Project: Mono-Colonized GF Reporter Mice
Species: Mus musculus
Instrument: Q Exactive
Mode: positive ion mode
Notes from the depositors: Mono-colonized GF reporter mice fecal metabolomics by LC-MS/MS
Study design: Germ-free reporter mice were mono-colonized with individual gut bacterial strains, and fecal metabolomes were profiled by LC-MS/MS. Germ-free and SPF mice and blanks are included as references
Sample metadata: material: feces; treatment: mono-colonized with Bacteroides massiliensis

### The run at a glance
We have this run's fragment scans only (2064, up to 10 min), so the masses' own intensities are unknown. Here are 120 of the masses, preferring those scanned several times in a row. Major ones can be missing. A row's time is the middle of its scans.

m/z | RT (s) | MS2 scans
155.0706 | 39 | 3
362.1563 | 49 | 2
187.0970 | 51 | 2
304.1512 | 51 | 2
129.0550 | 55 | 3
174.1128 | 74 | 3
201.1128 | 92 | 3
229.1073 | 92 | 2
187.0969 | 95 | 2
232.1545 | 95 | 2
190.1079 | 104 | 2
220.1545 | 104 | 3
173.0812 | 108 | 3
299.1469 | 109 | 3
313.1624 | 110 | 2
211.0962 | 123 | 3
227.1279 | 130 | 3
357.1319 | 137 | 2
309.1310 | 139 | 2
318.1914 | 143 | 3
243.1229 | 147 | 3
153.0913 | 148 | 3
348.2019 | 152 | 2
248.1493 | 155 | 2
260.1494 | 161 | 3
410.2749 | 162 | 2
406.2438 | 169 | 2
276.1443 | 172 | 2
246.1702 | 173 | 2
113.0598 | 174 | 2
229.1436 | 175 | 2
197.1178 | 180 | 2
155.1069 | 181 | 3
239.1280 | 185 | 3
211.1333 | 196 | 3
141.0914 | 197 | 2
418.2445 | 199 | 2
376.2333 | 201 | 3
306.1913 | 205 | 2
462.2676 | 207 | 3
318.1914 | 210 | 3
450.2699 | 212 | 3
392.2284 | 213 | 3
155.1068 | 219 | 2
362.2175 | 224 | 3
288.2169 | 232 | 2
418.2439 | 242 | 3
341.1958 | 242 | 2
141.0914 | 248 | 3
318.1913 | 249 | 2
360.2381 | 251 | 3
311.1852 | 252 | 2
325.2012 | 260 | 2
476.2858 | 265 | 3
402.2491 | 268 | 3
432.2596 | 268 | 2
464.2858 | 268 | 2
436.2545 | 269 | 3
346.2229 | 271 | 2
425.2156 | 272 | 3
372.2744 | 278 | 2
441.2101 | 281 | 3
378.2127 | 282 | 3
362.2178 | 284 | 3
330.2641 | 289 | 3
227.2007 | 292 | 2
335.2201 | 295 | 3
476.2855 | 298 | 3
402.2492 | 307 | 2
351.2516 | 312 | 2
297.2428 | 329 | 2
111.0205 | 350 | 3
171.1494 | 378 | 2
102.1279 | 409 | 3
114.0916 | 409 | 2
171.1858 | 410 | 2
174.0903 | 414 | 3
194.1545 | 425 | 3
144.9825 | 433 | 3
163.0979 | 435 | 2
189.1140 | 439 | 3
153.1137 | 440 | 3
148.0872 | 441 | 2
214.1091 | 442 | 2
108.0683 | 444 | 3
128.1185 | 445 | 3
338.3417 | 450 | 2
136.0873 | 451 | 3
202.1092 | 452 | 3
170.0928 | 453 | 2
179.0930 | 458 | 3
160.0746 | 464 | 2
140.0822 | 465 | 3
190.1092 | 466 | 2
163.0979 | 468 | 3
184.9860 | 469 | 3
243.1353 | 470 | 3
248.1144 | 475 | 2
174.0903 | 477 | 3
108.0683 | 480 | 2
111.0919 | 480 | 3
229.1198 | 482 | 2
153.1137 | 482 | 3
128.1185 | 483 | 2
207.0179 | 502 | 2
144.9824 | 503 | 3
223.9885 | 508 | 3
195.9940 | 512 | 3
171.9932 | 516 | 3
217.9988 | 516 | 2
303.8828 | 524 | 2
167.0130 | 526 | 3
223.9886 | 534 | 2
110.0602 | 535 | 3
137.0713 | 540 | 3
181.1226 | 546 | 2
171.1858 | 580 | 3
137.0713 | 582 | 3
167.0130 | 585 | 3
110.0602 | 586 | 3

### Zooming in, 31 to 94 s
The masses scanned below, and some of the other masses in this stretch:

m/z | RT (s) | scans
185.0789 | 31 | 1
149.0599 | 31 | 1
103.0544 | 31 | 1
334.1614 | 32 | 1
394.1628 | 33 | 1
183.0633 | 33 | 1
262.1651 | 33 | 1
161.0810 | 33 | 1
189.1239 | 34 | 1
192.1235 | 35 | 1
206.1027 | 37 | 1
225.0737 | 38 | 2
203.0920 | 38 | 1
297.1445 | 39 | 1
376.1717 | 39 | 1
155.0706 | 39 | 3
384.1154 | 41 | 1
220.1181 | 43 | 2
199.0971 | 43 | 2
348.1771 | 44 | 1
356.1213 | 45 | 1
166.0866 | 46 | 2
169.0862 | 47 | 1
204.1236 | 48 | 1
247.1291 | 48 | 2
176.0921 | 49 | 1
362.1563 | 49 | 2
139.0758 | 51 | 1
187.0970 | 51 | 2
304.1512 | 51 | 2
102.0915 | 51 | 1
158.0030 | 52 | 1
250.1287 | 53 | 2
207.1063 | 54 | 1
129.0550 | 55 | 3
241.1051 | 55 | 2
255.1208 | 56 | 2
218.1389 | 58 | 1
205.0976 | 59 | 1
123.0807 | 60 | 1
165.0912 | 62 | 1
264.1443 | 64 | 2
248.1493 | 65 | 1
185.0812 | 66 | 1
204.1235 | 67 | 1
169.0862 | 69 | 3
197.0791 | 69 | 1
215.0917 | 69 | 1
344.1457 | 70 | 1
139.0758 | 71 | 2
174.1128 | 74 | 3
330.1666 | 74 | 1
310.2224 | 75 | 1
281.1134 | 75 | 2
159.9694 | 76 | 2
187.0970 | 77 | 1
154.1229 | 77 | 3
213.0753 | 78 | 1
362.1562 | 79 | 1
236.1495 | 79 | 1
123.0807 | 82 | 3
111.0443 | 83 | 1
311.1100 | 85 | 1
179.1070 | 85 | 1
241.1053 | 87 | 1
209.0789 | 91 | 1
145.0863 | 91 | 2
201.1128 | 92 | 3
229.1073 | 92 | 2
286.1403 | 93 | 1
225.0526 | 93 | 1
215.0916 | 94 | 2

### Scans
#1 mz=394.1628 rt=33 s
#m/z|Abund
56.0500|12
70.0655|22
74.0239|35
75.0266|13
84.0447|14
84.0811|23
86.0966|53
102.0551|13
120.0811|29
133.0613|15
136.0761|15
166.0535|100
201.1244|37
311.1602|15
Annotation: Low-mass fragments fit 136.0761 C8H10NO+, 120.0811 C8H10N+, 102.0551 C4H8NO2+, 86.0966 C5H12N+, 84.0811 C5H10N+, 84.0447 C4H6NO+, 74.0239 C2H4NO2+, 70.0655 C4H8N+, 56.0500 C3H6N+.

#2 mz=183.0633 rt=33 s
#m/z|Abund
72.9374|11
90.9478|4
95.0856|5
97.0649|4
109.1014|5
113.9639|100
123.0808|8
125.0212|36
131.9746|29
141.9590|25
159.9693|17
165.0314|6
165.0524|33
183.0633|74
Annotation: Composition C7H12NaO4+; not identified further. This ion alone may not settle the call. Some main peaks are unassigned, so the spectrum may be mixed.

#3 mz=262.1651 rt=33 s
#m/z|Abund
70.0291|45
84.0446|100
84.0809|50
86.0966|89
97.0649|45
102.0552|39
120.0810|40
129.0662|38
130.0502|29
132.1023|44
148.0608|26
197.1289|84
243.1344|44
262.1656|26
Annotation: Composition C12H24NO5+; not identified further. This scan alone may not settle the call. (p = 0.96).
Peak assignments:
  97.0649: C6H9O+
  262.1656: C12H24NO5+ precursor

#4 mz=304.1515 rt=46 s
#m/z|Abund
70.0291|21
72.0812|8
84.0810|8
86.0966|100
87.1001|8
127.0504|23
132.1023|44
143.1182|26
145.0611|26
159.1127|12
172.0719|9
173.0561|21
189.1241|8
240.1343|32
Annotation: C12H22N3O6+; most likely C12H21N3O6 as [M+H]+. No structure assigned. (p = 0.95). Likely class: Polypeptides.
Structure candidates for C12H21N3O6 [M+H]+, most likely first:
  Asp-Gly-Leu, CC(C)CC(NC(=O)CNC(=O)C(N)CC(=O)O)C(=O)O 16%
  Asp-Gly-Ile, CCC(C)C(NC(=O)CNC(=O)C(N)CC(=O)O)C(=O)O 9%
  other 75%
Peak assignments:
  70.0291: C3H4NO+
  72.0812: C4H10N+
  84.0810: C5H10N+
  86.0966: C5H12N+
  127.0504: C5H7N2O2+
  132.1023: C6H14NO2+
  143.1182: C7H15N2O+
  145.0611: C5H9N2O3+
  159.1127: C7H15N2O2+
  172.0719: C6H10N3O3+
  173.0561: C6H9N2O4+
  189.1241: C8H17N2O3+
  240.1343: C11H18N3O3+ loss of CH2O2 + H2O

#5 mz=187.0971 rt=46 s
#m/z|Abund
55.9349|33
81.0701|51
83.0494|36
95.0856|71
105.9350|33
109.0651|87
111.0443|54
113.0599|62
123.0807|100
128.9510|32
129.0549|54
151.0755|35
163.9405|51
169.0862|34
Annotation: Level 4: C9H15O4+.
Peak assignments:
  81.0701: C6H9+
  83.0494: C5H7O+
  95.0856: C7H11+ loss of C2H4O4
  109.0651: C7H9O+ loss of C2H6O3
  111.0443: C6H7O2+ loss of C3H8O2
  113.0599: C6H9O2+ loss of C3H6O2
  129.0549: C6H9O3+ loss of C3H6O
  151.0755: C9H11O2+ loss of 2 H2O
  169.0862: C9H13O3+ loss of H2O

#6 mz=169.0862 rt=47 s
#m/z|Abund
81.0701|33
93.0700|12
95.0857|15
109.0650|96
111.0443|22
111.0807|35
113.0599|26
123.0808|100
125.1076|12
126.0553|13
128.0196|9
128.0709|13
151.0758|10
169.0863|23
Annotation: Composition C9H13O3+; not identified further. (p = 1.00).
Peak assignments:
  81.0701: C6H9+ loss of C3H4O3
  93.0700: C7H9+ loss of C2H4O3
  95.0857: C7H11+ loss of C2H2O3
  109.0650: C7H9O+ loss of C2H4O2
  111.0443: C6H7O2+ loss of C3H6O
  111.0807: C7H11O+ loss of C2H2O2
  113.0599: C6H9O2+ loss of C3H4O
  151.0758: C9H11O2+ loss of H2O
  169.0863: C9H13O3+ precursor

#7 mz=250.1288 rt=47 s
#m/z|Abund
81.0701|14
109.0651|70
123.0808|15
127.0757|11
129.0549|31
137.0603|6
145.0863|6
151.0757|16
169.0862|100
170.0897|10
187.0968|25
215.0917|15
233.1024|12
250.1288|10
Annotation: Composition C10H20NO6+; not identified further. (p = 1.00).
Peak assignments:
  81.0701: C6H9+
  109.0651: C7H9O+
  127.0757: C7H11O2+
  129.0549: C6H9O3+
  137.0603: C8H9O2+
  145.0863: C7H13O3+
  151.0757: C9H11O2+
  169.0862: C9H13O3+
  187.0968: C9H15O4+ loss of CH5NO2
  215.0917: C10H15O5+ loss of H2O + NH3
  233.1024: C10H17O6+ loss of NH3
  250.1288: C10H20NO6+ precursor

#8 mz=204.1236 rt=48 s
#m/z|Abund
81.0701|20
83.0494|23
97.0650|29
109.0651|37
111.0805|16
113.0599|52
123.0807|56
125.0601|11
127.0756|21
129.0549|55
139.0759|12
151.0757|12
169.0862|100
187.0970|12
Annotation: Composition C9H18NO4+; not identified further. (p = 1.00).
Peak assignments:
  81.0701: C6H9+
  83.0494: C5H7O+
  97.0650: C6H9O+
  109.0651: C7H9O+
  111.0805: C7H11O+ loss of C2H7NO3
  113.0599: C6H9O2+ loss of C3H9NO2
  125.0601: C7H9O2+
  127.0756: C7H11O2+ loss of C2H7NO2
  129.0549: C6H9O3+ loss of C3H9NO
  139.0759: C8H11O2+
  151.0757: C9H11O2+ loss of 2 H2O + NH3
  169.0862: C9H13O3+ loss of H2O + NH3
  187.0970: C9H15O4+ loss of NH3

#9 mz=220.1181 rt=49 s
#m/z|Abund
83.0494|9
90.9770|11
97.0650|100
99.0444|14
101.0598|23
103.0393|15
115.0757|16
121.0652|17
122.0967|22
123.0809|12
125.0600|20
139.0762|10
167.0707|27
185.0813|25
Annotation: Composition C9H18NO5+; not identified further. (p = 1.00).
Peak assignments:
  83.0494: C5H7O+
  97.0650: C6H9O+
  99.0444: C5H7O2+
  101.0598: C5H9O2+
  103.0393: C4H7O3+
  115.0757: C6H11O2+
  121.0652: C8H9O+
  125.0600: C7H9O2+
  139.0762: C8H11O2+
  167.0707: C9H11O3+ loss of 2 H2O + NH3
  185.0813: C9H13O4+ loss of H2O + NH3

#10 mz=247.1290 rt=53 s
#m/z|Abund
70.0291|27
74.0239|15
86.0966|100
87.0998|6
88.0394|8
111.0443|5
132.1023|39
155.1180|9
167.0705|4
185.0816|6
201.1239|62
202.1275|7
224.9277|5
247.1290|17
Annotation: C10H19N2O5+; most likely C10H18N2O5 as [M+H]+. No structure assigned. (p = 0.97).
Structure candidates for C10H18N2O5 [M+H]+, most likely first:
  beta-Aspartylleucine, CC(C)CC(NC(=O)CC(N)C(=O)O)C(=O)O 43%
  Asp-Ile, CCC(C)C(NC(=O)C(N)CC(=O)O)C(=O)O 3%
  other 54%
Peak assignments:
  70.0291: C3H4NO+
  74.0239: C2H4NO2+
  86.0966: C5H12N+
  88.0394: C3H6NO2+
  111.0443: C6H7O2+
  132.1023: C6H14NO2+
  155.1180: C8H15N2O+ loss of C2H4O4
  185.0816: C9H13O4+ loss of CH6N2O
  201.1239: C9H17N2O3+ loss of CH2O2
  247.1290: C10H19N2O5+ precursor

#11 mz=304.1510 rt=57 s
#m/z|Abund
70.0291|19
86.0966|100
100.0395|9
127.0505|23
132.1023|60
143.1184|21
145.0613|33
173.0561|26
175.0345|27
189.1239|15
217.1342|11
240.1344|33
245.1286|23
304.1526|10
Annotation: C12H22N3O6+; most likely C12H21N3O6 as [M+H]+. No structure assigned. (p = 0.96). Likely class: Polypeptides.
Structure candidates for C12H21N3O6 [M+H]+, most likely first:
  Asp-Gly-Leu, CC(C)CC(NC(=O)CNC(=O)C(N)CC(=O)O)C(=O)O 16%
  Asp-Gly-Ile, CCC(C)C(NC(=O)CNC(=O)C(N)CC(=O)O)C(=O)O 9%
  other 75%
Peak assignments:
  70.0291: C3H4NO+
  86.0966: C5H12N+
  100.0395: C4H6NO2+
  127.0505: C5H7N2O2+
  132.1023: C6H14NO2+
  143.1184: C7H15N2O+
  145.0613: C5H9N2O3+
  173.0561: C6H9N2O4+
  175.0345: C5H7N2O5+
  189.1239: C8H17N2O3+
  240.1344: C11H18N3O3+ loss of CH2O2 + H2O
  304.1526: C12H22N3O6+ precursor

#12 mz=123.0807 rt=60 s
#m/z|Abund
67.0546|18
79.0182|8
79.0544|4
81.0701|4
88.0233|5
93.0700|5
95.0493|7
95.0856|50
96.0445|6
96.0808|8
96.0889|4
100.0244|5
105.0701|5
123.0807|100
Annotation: Composition C8H11O+; not identified further. (p = 1.00).
Peak assignments:
  67.0546: C5H7+ loss of C3H4O
  79.0182: C5H3O+ loss of C3H8
  79.0544: C6H7+ loss of C2H4O
  81.0701: C6H9+ loss of C2H2O
  93.0700: C7H9+ loss of CH2O
  95.0493: C6H7O+ loss of C2H4
  95.0856: C7H11+ loss of CO
  105.0701: C8H9+ loss of H2O

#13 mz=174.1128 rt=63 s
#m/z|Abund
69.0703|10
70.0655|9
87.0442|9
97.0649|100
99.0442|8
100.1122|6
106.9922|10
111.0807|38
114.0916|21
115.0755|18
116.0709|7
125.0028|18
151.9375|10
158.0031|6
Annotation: Composition C8H16NO3+; not identified further. (p = 0.99).
Peak assignments:
  69.0703: C5H9+
  70.0655: C4H8N+
  87.0442: C4H7O2+ loss of C4H9NO
  97.0649: C6H9O+ loss of C2H7NO2
  99.0442: C5H7O2+ loss of C3H9NO
  100.1122: C6H14N+ loss of C2H2O3
  111.0807: C7H11O+ loss of CH5NO2
  114.0916: C6H12NO+ loss of C2H4O2
  115.0755: C6H11O2+ loss of C2H5NO
  116.0709: C5H10NO2+ loss of C3H6O

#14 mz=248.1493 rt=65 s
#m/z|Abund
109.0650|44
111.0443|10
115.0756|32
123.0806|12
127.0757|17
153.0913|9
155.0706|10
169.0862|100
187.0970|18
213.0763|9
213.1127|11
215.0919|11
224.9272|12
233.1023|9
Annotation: C11H22NO5+; most likely C11H18O5 as [M+NH4]+. No structure assigned. (p = 0.94).
Peak assignments:
  109.0650: C7H9O+
  111.0443: C6H7O2+
  115.0756: C6H11O2+
  127.0757: C7H11O2+
  153.0913: C9H13O2+
  155.0706: C8H11O3+
  169.0862: C9H13O3+
  187.0970: C9H15O4+ loss of C2H7NO
  213.1127: C11H17O4+ loss of H2O + NH3

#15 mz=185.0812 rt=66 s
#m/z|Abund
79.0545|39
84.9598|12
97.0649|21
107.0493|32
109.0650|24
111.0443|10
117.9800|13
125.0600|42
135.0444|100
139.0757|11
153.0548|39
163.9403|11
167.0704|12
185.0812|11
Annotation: Composition C9H13O4+; not identified further. (p = 1.00).
Peak assignments:
  79.0545: C6H7+
  97.0649: C6H9O+ loss of C3H4O3
  107.0493: C7H7O+ loss of C2H6O3
  109.0650: C7H9O+ loss of C2H4O3
  111.0443: C6H7O2+ loss of C3H6O2
  125.0600: C7H9O2+ loss of C2H4O2
  135.0444: C8H7O2+
  139.0757: C8H11O2+ loss of CH2O2
  153.0548: C8H9O3+ loss of CH4O
  167.0704: C9H11O3+ loss of H2O
  185.0812: C9H13O4+ precursor

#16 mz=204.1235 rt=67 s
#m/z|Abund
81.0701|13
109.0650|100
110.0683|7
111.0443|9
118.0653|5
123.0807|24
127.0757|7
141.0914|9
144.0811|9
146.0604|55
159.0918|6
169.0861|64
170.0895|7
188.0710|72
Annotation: C9H18NO4+; most likely C9H14O4 as [M+NH4]+. No structure assigned. (p = 0.99). Likely class: Lactones.
Peak assignments:
  81.0701: C6H9+
  109.0650: C7H9O+
  111.0443: C6H7O2+
  127.0757: C7H11O2+ loss of C2H7NO2
  141.0914: C8H13O2+ loss of CH5NO2
  169.0861: C9H13O3+ loss of H2O + NH3

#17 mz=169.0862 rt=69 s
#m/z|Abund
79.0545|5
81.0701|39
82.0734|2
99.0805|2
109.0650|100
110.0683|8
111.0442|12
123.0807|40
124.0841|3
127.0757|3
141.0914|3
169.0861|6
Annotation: Composition C9H13O3+; not identified further. (p = 1.00).
Peak assignments:
  79.0545: C6H7+ loss of C3H6O3
  81.0701: C6H9+ loss of C3H4O3
  109.0650: C7H9O+ loss of C2H4O2
  111.0442: C6H7O2+ loss of C3H6O
  169.0861: C9H13O3+ precursor

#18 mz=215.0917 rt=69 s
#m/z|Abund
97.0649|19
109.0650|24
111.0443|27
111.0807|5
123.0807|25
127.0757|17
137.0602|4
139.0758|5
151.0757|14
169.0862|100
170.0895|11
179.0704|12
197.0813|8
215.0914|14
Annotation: Composition C10H15O5+; not identified further. (p = 0.99).
Peak assignments:
  97.0649: C6H9O+
  109.0650: C7H9O+
  111.0443: C6H7O2+
  111.0807: C7H11O+
  127.0757: C7H11O2+ loss of C3H4O3
  137.0602: C8H9O2+ loss of C2H6O3
  139.0758: C8H11O2+ loss of C2H4O3
  151.0757: C9H11O2+ loss of CH2O2 + H2O
  169.0862: C9H13O3+ loss of CH2O2
  179.0704: C10H11O3+ loss of 2 H2O
  197.0813: C10H13O4+ loss of H2O
  215.0914: C10H15O5+ precursor

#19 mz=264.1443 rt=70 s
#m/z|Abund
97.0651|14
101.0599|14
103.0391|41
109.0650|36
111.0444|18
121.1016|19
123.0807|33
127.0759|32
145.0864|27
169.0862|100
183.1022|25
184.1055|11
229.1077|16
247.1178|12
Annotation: Composition C11H22NO6+; not identified further. (p = 0.99).
Peak assignments:
  97.0651: C6H9O+
  101.0599: C5H9O2+
  103.0391: C4H7O3+
  109.0650: C7H9O+
  111.0444: C6H7O2+
  127.0759: C7H11O2+
  145.0864: C7H13O3+
  169.0862: C9H13O3+
  183.1022: C10H15O3+
  229.1077: C11H17O5+ loss of H2O + NH3
  247.1178: C11H19O6+ loss of NH3

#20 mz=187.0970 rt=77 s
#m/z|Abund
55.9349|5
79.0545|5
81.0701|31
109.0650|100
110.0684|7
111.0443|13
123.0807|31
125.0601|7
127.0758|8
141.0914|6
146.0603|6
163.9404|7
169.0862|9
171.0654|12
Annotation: Composition C9H15O4+; not identified further. (p = 0.96).
Peak assignments:
  79.0545: C6H7+
  81.0701: C6H9+
  109.0650: C7H9O+ loss of C2H6O3
  111.0443: C6H7O2+ loss of C3H8O2
  125.0601: C7H9O2+ loss of C2H6O2
  127.0758: C7H11O2+ loss of C2H4O2
  141.0914: C8H13O2+ loss of CH2O2
  169.0862: C9H13O3+ loss of H2O
  171.0654: C8H11O4+ loss of CH4

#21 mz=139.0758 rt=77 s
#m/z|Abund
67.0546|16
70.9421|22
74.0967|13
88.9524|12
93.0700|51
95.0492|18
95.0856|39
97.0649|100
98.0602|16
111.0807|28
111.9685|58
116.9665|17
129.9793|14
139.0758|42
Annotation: Composition C8H11O2+; not identified further. (p = 0.93).
Peak assignments:
  67.0546: C5H7+ loss of C3H4O2
  93.0700: C7H9+ loss of CH2O2
  95.0492: C6H7O+ loss of C2H4O
  95.0856: C7H11+ loss of CO2
  97.0649: C6H9O+ loss of C2H2O
  111.0807: C7H11O+ loss of CO
  139.0758: C8H11O2+ precursor

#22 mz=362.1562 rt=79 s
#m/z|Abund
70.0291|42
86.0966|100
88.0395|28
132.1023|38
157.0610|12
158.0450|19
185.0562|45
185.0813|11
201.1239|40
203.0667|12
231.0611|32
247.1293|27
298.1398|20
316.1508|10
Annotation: C14H24N3O8+; most likely C14H23N3O8 as [M+H]+. No structure assigned. (p = 0.97).
Structure candidates for C14H23N3O8 [M+H]+, most likely first:
  Asp-Asp-Ile, CCC(C)C(NC(=O)C(CC(=O)O)NC(=O)C(N)CC(=O)O)C(=O)O 12%
  Asp-Asp-Leu, CC(C)CC(NC(=O)C(CC(=O)O)NC(=O)C(N)CC(=O)O)C(=O)O 11%
  other 77%
Peak assignments:
  70.0291: C3H4NO+
  86.0966: C5H12N+
  88.0395: C3H6NO2+
  132.1023: C6H14NO2+
  157.0610: C6H9N2O3+
  158.0450: C6H8NO4+
  185.0562: C7H9N2O4+
  185.0813: C9H13O4+
  201.1239: C9H17N2O3+
  203.0667: C7H11N2O5+
  231.0611: C8H11N2O6+
  247.1293: C10H19N2O5+
  298.1398: C13H20N3O5+ loss of CH2O2 + H2O
  316.1508: C13H22N3O6+ loss of CH2O2

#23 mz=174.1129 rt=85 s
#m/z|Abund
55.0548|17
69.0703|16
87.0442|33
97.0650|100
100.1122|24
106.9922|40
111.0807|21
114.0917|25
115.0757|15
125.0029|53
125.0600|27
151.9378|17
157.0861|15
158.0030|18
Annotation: Composition C8H16NO3+; not identified further. (p = 0.99).
Peak assignments:
  55.0548: C4H7+
  69.0703: C5H9+
  87.0442: C4H7O2+ loss of C4H9NO
  97.0650: C6H9O+ loss of C2H7NO2
  100.1122: C6H14N+ loss of C2H2O3
  111.0807: C7H11O+ loss of CH5NO2
  114.0917: C6H12NO+ loss of C2H4O2
  115.0757: C6H11O2+ loss of C2H5NO
  125.0600: C7H9O2+
  157.0861: C8H13O3+ loss of NH3

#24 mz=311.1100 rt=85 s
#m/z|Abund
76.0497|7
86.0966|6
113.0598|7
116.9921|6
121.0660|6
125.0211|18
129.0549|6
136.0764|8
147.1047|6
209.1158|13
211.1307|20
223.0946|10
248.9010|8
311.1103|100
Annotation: Low-mass fragments fit 129.0549 C6H9O3+, 86.0966 C5H12N+.

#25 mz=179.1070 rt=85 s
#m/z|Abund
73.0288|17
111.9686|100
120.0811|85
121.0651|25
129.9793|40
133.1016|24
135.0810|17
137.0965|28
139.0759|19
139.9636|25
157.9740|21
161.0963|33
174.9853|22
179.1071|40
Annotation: Mass differences fit H2O to 161.0963, CH2O2 to 133.1016. Low-mass fragments fit 135.0810 C9H11O+, 133.1016 C10H13+, 121.0651 C8H9O+, 120.0811 C8H10N+, 73.0288 C3H5O2+.

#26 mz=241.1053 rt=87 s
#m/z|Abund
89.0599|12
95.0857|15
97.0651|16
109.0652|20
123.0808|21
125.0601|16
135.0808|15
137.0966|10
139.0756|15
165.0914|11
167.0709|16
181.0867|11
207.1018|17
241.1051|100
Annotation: Ion formula probably C10H18NaO5+. This ion alone may not settle the call. (p = 0.72).
Peak assignments:
  89.0599: C4H9O2+
  95.0857: C7H11+
  97.0651: C6H9O+
  109.0652: C7H9O+
  125.0601: C7H9O2+
  135.0808: C9H11O+
  139.0756: C8H11O2+
  165.0914: C10H13O2+
  167.0709: C9H11O3+
  181.0867: C10H13O3+
  241.1051: C10H18NaO5+ precursor

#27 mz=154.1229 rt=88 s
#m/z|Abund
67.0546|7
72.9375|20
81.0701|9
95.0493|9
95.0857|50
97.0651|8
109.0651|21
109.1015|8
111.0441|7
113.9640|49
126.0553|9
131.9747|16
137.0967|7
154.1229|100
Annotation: Composition C9H16NO+; not identified further. This scan alone may not settle the call.

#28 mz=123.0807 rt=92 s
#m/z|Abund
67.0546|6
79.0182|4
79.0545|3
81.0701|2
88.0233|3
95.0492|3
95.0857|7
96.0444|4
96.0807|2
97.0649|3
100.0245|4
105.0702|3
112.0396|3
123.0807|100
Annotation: Composition C8H11O+; not identified further. (p = 1.00).
Peak assignments:
  67.0546: C5H7+ loss of C3H4O
  79.0182: C5H3O+ loss of C3H8
  79.0545: C6H7+ loss of C2H4O
  81.0701: C6H9+ loss of C2H2O
  95.0492: C6H7O+ loss of C2H4
  95.0857: C7H11+ loss of CO
  97.0649: C6H9O+ loss of C2H2
  105.0702: C8H9+ loss of H2O

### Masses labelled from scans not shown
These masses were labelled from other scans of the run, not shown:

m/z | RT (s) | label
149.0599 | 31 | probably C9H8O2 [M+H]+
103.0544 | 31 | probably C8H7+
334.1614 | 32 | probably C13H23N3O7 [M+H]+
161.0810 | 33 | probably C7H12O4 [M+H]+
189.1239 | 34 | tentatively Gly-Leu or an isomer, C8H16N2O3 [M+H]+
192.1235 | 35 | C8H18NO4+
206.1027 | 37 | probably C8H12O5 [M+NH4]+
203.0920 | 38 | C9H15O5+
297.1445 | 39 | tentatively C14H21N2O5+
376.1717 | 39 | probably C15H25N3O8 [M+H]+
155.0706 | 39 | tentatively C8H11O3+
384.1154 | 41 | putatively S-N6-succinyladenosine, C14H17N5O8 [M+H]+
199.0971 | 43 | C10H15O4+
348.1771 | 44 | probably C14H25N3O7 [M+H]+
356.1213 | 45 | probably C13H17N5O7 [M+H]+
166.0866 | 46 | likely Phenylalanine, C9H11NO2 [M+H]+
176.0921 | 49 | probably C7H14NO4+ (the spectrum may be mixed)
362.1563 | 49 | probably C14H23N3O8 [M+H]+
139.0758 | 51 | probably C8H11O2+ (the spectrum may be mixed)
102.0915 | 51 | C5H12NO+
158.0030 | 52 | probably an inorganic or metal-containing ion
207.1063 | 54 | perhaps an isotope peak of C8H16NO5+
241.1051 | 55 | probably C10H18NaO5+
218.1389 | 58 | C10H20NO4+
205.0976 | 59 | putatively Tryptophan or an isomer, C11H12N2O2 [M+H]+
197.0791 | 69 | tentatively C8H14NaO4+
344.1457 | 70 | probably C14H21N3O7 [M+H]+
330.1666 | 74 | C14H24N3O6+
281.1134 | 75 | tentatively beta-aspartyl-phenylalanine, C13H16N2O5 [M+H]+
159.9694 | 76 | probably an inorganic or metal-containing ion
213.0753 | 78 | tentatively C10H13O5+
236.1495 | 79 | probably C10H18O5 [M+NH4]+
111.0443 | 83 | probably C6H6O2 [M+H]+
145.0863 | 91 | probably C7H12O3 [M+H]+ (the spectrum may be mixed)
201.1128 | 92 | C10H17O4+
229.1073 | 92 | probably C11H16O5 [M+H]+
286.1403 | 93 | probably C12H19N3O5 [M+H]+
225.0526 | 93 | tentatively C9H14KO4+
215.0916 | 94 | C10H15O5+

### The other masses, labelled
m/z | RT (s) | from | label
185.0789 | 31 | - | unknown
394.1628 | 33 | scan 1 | unknown
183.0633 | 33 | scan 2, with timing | probably [M+Na]+ of the molecule that gives 161.0810 (C7H12O4)
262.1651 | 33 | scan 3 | probably C12H24NO5+
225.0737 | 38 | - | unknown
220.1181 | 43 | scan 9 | C9H18NO5+
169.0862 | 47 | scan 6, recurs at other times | C9H13O3+ (perhaps background, or a peak's tail)
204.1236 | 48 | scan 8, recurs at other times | C9H18NO4+ (perhaps background, or a peak's tail)
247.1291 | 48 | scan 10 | probably C10H18N2O5 [M+H]+
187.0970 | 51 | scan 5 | C9H15O4+
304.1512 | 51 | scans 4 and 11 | probably C12H21N3O6 [M+H]+
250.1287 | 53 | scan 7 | C10H20NO6+
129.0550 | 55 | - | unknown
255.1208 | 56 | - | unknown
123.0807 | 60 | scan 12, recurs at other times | C8H11O+ (perhaps background, or a peak's tail)
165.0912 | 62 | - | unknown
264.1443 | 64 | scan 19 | C11H22NO6+
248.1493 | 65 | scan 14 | probably C11H18O5 [M+NH4]+
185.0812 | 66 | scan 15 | C9H13O4+
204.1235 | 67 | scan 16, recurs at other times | probably C9H14O4 [M+NH4]+ (perhaps background, or a peak's tail)
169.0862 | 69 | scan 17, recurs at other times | C9H13O3+ (perhaps background, or a peak's tail)
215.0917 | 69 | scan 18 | C10H15O5+
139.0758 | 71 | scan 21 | C8H11O2+
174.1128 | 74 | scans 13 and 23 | C8H16NO3+
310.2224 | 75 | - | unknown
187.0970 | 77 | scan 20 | C9H15O4+
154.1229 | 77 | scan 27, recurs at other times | probably C9H16NO+ (perhaps background, or a peak's tail)
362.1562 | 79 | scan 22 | probably C14H23N3O8 [M+H]+
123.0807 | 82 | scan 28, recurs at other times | C8H11O+ (perhaps background, or a peak's tail)
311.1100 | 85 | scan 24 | unknown
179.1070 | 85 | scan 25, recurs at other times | unknown (perhaps background, or a peak's tail)
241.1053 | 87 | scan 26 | tentatively C10H18NaO5+
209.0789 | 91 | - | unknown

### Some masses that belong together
- At 33 s, 2 masses probably come from one molecule, C7H12O4: 161.0810 [M+H]+ and 183.0633 [M+Na]+.